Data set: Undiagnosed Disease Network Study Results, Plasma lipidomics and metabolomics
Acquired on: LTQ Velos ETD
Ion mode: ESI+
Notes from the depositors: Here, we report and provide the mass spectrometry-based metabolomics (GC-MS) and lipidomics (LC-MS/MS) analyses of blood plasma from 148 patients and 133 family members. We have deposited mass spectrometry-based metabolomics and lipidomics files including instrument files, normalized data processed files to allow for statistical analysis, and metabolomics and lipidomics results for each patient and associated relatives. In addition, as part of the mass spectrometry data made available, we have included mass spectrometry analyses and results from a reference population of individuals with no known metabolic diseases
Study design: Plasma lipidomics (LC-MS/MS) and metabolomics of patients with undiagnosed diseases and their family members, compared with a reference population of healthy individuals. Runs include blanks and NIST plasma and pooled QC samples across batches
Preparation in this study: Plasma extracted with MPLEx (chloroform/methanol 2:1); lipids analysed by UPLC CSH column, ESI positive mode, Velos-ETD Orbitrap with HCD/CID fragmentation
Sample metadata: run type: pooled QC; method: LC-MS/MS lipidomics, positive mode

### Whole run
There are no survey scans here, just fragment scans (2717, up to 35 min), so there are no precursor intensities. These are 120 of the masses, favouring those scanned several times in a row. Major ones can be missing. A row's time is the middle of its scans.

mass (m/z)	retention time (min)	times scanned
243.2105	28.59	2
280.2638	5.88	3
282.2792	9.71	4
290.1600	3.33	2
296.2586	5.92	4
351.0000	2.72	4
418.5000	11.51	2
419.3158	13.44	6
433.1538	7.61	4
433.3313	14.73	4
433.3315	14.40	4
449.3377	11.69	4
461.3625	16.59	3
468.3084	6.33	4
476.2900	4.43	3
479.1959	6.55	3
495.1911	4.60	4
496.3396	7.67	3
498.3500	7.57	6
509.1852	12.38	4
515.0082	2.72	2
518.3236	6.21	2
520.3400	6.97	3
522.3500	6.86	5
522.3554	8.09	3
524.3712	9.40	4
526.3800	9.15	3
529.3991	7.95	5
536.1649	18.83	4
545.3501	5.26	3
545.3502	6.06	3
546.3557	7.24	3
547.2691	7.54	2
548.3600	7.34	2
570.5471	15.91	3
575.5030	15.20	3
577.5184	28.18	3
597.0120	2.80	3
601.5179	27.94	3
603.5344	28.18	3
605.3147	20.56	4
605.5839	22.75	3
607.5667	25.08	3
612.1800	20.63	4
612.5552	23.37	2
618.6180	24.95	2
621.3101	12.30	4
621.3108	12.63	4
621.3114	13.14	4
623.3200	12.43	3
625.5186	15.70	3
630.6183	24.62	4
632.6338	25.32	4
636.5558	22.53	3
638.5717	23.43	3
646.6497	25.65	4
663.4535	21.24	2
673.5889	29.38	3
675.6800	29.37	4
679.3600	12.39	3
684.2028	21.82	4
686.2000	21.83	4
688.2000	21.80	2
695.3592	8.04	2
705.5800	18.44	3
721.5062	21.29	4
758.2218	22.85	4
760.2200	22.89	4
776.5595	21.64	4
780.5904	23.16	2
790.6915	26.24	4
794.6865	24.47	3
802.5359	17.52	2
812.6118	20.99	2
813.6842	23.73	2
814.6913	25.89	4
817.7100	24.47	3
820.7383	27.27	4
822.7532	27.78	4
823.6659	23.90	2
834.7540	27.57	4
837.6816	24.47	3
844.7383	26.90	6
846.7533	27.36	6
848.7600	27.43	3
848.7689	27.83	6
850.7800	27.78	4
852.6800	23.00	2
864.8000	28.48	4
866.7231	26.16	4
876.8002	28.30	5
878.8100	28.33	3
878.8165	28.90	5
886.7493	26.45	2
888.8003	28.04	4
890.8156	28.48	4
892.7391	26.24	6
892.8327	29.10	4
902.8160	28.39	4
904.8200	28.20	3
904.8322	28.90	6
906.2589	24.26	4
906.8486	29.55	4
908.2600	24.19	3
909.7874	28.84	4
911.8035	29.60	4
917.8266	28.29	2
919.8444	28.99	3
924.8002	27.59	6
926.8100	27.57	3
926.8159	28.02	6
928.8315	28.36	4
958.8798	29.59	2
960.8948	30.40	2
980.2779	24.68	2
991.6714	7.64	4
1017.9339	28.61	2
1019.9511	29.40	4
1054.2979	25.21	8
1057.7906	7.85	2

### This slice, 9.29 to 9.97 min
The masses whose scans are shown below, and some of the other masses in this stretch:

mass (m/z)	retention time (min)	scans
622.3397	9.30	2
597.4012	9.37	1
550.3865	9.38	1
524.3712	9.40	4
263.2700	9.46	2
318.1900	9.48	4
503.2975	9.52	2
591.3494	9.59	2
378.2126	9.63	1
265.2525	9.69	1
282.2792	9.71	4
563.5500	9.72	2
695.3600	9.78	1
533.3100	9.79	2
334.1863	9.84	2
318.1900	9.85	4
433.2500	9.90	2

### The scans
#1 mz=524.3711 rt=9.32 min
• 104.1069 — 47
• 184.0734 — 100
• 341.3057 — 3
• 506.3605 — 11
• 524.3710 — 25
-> Level 3: LPC 18:0 | C26H54NO7P | [M+H]+.
Assigned peaks:
  104.1069 C5H14NO+
  184.0734 C5H15NO4P+
  506.3605 C26H53NO6P+
  524.3710 C26H55NO7P+ precursor

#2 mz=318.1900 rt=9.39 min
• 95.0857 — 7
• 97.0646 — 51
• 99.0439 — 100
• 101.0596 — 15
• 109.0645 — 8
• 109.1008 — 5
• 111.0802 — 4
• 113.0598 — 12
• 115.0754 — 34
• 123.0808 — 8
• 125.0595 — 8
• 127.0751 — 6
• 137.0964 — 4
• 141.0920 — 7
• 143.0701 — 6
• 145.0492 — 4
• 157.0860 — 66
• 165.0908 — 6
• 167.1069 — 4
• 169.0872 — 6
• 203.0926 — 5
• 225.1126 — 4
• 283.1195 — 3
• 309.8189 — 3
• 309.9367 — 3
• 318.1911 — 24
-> Likely formula C15H24O6 ([M+NH4]+, ion C15H28NO6+). (p = 0.93).
Assigned peaks:
  95.0857 C7H11+
  97.0646 C6H9O+
  99.0439 C5H7O2+
  101.0596 C5H9O2+
  109.0645 C7H9O+
  109.1008 C8H13+
  111.0802 C7H11O+
  113.0598 C6H9O2+
  115.0754 C6H11O2+
  123.0808 C8H11O+
  125.0595 C7H9O2+
  127.0751 C7H11O2+
  137.0964 C9H13O+
  141.0920 C8H13O2+
  143.0701 C7H11O3+
  145.0492 C6H9O4+
  157.0860 C8H13O3+
  165.0908 C10H13O2+
  225.1126 C12H17O4+
  318.1911 C15H28NO6+ precursor

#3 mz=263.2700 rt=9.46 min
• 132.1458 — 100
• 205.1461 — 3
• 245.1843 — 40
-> Best ion formula, uncertain: C14H35N2O2+. A better scan would help confirm this. Some main peaks are unassigned, so the spectrum may be mixed.

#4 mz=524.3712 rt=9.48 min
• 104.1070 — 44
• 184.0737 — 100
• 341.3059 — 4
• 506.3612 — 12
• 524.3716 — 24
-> Level 3: LPC 18:0 | C26H54NO7P | [M+H]+. The spectrum gives chain length, not branching or attachment site.
Assigned peaks:
  104.1070 C5H14NO+
  184.0737 C5H15NO4P+
  506.3612 C26H53NO6P+
  524.3716 C26H55NO7P+ precursor

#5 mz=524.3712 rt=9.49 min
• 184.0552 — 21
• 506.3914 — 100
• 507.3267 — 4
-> Composition C26H55NO7P+; not identified further. A better scan would help confirm this. Some main peaks are unassigned, so the spectrum may be mixed.

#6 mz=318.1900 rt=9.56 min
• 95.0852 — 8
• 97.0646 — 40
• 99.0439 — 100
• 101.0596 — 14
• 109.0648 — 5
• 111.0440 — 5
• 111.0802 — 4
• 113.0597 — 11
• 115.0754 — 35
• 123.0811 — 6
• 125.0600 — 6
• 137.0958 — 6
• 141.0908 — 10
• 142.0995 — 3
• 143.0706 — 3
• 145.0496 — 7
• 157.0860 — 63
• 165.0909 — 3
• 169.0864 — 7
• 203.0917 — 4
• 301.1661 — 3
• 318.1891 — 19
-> Likely formula C15H24O6 ([M+NH4]+, ion C15H28NO6+). (p = 0.93).
Assigned peaks:
  95.0852 C7H11+
  97.0646 C6H9O+
  99.0439 C5H7O2+
  101.0596 C5H9O2+
  109.0648 C7H9O+
  111.0440 C6H7O2+
  113.0597 C6H9O2+
  115.0754 C6H11O2+
  123.0811 C8H11O+
  125.0600 C7H9O2+
  137.0958 C9H13O+
  141.0908 C8H13O2+
  145.0496 C6H9O4+
  157.0860 C8H13O3+
  169.0864 C9H13O3+
  318.1891 C15H28NO6+ precursor

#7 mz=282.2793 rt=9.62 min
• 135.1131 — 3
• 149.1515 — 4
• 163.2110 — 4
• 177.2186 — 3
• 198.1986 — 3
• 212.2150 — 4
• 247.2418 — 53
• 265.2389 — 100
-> Best ion formula, uncertain: C18H36NO+.

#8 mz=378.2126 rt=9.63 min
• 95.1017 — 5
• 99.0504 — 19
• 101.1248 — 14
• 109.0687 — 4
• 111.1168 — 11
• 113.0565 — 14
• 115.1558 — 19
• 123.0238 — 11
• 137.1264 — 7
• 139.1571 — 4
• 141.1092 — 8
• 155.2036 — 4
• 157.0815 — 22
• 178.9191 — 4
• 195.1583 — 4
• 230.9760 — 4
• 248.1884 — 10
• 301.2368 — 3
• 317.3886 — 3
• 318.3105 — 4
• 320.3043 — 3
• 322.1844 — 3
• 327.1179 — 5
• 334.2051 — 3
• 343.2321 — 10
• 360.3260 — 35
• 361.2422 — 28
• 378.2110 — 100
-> Best ion formula, uncertain: C17H32NO8+. A better scan would help confirm this.

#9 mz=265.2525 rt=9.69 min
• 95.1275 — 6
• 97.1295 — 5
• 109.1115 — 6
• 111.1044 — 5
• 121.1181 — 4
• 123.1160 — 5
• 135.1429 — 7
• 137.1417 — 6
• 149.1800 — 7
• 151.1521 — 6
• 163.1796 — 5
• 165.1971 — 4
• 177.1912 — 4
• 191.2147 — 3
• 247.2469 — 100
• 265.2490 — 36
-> Composition C18H33O+; not identified further. A better scan would help confirm this. Some main peaks are unassigned, so the spectrum may be mixed.

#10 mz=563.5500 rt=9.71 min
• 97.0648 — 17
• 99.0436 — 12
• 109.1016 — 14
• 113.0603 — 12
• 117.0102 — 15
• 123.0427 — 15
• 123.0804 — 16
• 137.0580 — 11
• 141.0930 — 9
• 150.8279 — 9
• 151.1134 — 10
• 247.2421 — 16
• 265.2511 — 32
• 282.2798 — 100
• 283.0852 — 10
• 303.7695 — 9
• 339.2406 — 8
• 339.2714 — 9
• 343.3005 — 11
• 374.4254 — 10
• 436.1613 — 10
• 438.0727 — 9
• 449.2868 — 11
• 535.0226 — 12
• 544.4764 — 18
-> Best ion formula, uncertain: C36H71N2O2+. (p = 0.80).
Assigned peaks:
  97.0648 C6H9O+
  99.0436 C5H7O2+
  109.1016 C8H13+
  113.0603 C6H9O2+
  123.0804 C8H11O+
  247.2421 C18H31+
  282.2798 C18H36NO+

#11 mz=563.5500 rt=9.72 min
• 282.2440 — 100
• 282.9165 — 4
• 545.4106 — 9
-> Best ion formula, uncertain: C36H71N2O2+. A better scan would help confirm this. (p = 0.78).
Assigned peaks:
  282.2440 C17H32NO2+

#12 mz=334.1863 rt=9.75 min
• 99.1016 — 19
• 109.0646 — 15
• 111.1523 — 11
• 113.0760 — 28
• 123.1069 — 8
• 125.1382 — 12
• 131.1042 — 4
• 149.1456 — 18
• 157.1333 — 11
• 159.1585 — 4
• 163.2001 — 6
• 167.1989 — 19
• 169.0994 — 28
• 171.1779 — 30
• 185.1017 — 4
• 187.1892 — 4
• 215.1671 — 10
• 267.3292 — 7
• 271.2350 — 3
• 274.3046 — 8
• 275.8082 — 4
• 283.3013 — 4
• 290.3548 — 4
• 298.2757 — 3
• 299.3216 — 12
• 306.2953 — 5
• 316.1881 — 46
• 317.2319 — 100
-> Low-mass fragments fit 157.1333 C8H17N2O+, 109.0646 C7H9O+.

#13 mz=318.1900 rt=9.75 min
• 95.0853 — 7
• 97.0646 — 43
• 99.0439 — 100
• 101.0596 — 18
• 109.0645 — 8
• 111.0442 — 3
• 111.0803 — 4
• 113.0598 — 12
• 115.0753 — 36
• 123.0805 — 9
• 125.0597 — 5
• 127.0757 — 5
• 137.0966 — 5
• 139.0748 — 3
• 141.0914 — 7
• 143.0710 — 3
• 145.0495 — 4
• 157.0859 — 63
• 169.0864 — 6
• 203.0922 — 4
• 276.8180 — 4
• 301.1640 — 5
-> Likely formula C15H24O6 ([M+NH4]+, ion C15H28NO6+). (p = 0.93).
Assigned peaks:
  95.0853 C7H11+
  97.0646 C6H9O+
  99.0439 C5H7O2+
  101.0596 C5H9O2+
  109.0645 C7H9O+
  113.0598 C6H9O2+
  115.0753 C6H11O2+
  123.0805 C8H11O+
  125.0597 C7H9O2+
  127.0757 C7H11O2+
  137.0966 C9H13O+
  141.0914 C8H13O2+
  145.0495 C6H9O4+
  157.0859 C8H13O3+
  169.0864 C9H13O3+
  203.0922 C9H15O5+
  301.1640 C15H25O6+

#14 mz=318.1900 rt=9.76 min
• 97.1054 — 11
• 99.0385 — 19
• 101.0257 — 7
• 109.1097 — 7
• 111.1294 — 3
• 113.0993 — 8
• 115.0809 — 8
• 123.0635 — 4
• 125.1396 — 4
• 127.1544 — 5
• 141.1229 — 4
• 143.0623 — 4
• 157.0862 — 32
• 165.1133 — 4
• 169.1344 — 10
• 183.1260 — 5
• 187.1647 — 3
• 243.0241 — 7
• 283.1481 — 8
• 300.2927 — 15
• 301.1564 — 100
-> Composition C15H28NO6+; not identified further. A better scan would help confirm this. Some main peaks are unassigned, so the spectrum may be mixed.

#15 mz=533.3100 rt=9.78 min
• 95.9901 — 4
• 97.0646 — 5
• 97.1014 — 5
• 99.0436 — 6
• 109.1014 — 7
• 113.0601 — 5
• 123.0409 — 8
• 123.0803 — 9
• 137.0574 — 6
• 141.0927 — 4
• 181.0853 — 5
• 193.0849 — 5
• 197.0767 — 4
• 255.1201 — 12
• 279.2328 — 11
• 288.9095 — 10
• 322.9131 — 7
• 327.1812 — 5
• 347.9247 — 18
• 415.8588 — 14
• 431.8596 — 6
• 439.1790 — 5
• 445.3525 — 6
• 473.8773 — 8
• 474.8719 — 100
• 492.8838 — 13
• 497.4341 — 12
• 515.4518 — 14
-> Best ion formula, uncertain: C30H45O8+. A better scan would help confirm this.

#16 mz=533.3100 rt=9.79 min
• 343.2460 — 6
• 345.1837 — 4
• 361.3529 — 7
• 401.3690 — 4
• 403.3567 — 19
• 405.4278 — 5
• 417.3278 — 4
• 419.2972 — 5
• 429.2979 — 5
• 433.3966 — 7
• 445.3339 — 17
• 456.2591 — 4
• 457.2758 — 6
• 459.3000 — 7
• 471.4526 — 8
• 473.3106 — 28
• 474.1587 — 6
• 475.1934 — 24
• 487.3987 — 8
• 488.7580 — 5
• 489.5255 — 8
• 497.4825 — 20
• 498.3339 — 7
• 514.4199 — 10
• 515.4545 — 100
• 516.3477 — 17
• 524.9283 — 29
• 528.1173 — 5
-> Best ion formula, uncertain: C30H45O8+. A better scan would help confirm this.

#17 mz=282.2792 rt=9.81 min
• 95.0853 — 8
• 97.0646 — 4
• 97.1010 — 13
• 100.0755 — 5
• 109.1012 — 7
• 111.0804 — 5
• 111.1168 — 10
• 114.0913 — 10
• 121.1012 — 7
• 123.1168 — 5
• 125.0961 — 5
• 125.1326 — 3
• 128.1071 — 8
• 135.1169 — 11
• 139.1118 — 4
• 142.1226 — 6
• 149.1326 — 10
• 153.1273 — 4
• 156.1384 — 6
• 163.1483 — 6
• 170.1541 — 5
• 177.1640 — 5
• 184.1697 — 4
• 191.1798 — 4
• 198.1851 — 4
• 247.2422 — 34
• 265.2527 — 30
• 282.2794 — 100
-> A weak lead: FA 18:1 amide, C18H35NO, [M+H]+. (p = 0.53).
Assigned peaks:
  95.0853 C7H11+
  97.0646 C6H9O+
  97.1010 C7H13+
  100.0755 C5H10NO+
  109.1012 C8H13+
  111.0804 C7H11O+
  111.1168 C8H15+
  114.0913 C6H12NO+
  121.1012 C9H13+
  123.1168 C9H15+
  125.0961 C8H13O+
  125.1326 C9H17+
  128.1071 C7H14NO+
  135.1169 C10H15+
  139.1118 C9H15O+
  142.1226 C8H16NO+
  149.1326 C11H17+
  153.1273 C10H17O+
  156.1384 C9H18NO+
  170.1541 C10H20NO+
  184.1697 C11H22NO+
  198.1851 C12H24NO+
  247.2422 C18H31+
  265.2527 C18H33O+
  282.2794 C18H36NO+ precursor

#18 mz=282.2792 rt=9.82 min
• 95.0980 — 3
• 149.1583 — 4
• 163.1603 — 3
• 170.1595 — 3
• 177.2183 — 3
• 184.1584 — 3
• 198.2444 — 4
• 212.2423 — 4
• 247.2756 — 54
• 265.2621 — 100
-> Composition C18H36NO+; not identified further. A better scan would help confirm this. Some main peaks are unassigned, so the spectrum may be mixed.

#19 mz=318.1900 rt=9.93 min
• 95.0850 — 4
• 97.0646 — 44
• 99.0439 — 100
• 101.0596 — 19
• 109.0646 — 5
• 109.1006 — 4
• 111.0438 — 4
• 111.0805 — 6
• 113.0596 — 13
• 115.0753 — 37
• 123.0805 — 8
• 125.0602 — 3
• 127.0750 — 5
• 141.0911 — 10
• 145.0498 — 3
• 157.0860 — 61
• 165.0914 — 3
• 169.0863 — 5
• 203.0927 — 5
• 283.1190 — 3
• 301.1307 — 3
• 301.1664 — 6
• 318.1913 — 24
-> Likely formula C15H24O6 ([M+NH4]+, ion C15H28NO6+). (p = 0.93).
Assigned peaks:
  97.0646 C6H9O+
  99.0439 C5H7O2+
  101.0596 C5H9O2+
  109.0646 C7H9O+
  111.0438 C6H7O2+
  111.0805 C7H11O+
  113.0596 C6H9O2+
  115.0753 C6H11O2+
  123.0805 C8H11O+
  127.0750 C7H11O2+
  141.0911 C8H13O2+
  157.0860 C8H13O3+
  169.0863 C9H13O3+
  318.1913 C15H28NO6+ precursor

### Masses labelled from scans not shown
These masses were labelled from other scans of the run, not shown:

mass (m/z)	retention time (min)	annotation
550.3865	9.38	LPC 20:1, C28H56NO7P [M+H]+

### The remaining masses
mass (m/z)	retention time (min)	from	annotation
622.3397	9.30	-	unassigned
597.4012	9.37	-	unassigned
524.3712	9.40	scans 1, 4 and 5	LPC 18:0, C26H54NO7P [M+H]+
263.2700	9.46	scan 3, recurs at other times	tentatively C14H35N2O2+ (the spectrum may be mixed) (perhaps background, or a peak's tail)
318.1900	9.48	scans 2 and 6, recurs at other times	probably C15H24O6 [M+NH4]+ (perhaps background, or a peak's tail)
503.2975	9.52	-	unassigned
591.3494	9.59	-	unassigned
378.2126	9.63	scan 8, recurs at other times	tentatively C17H32NO8+ (perhaps background, or a peak's tail)
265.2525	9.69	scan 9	probably C18H33O+ (the spectrum may be mixed)
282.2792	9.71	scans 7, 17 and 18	tentatively FA 18:1 amide, C18H35NO [M+H]+, usually a lab contaminant
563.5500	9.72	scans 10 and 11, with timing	probably [2M+H]+ of the molecule that gives 282.2792 (tentatively FA 18:1 amide), usually a lab contaminant
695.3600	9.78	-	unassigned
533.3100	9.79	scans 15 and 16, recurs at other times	tentatively C30H45O8+ (perhaps background, or a peak's tail)
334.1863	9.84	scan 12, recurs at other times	unassigned (perhaps background, or a peak's tail)
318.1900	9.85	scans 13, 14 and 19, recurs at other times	probably C15H24O6 [M+NH4]+ (perhaps background, or a peak's tail)
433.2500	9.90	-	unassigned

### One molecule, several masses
- At 9.71 min, 2 masses probably come from one molecule, tentatively FA 18:1 amide (C18H35NO), usually a lab contaminant: 282.2792 [M+H]+ and 563.5500 [2M+H]+.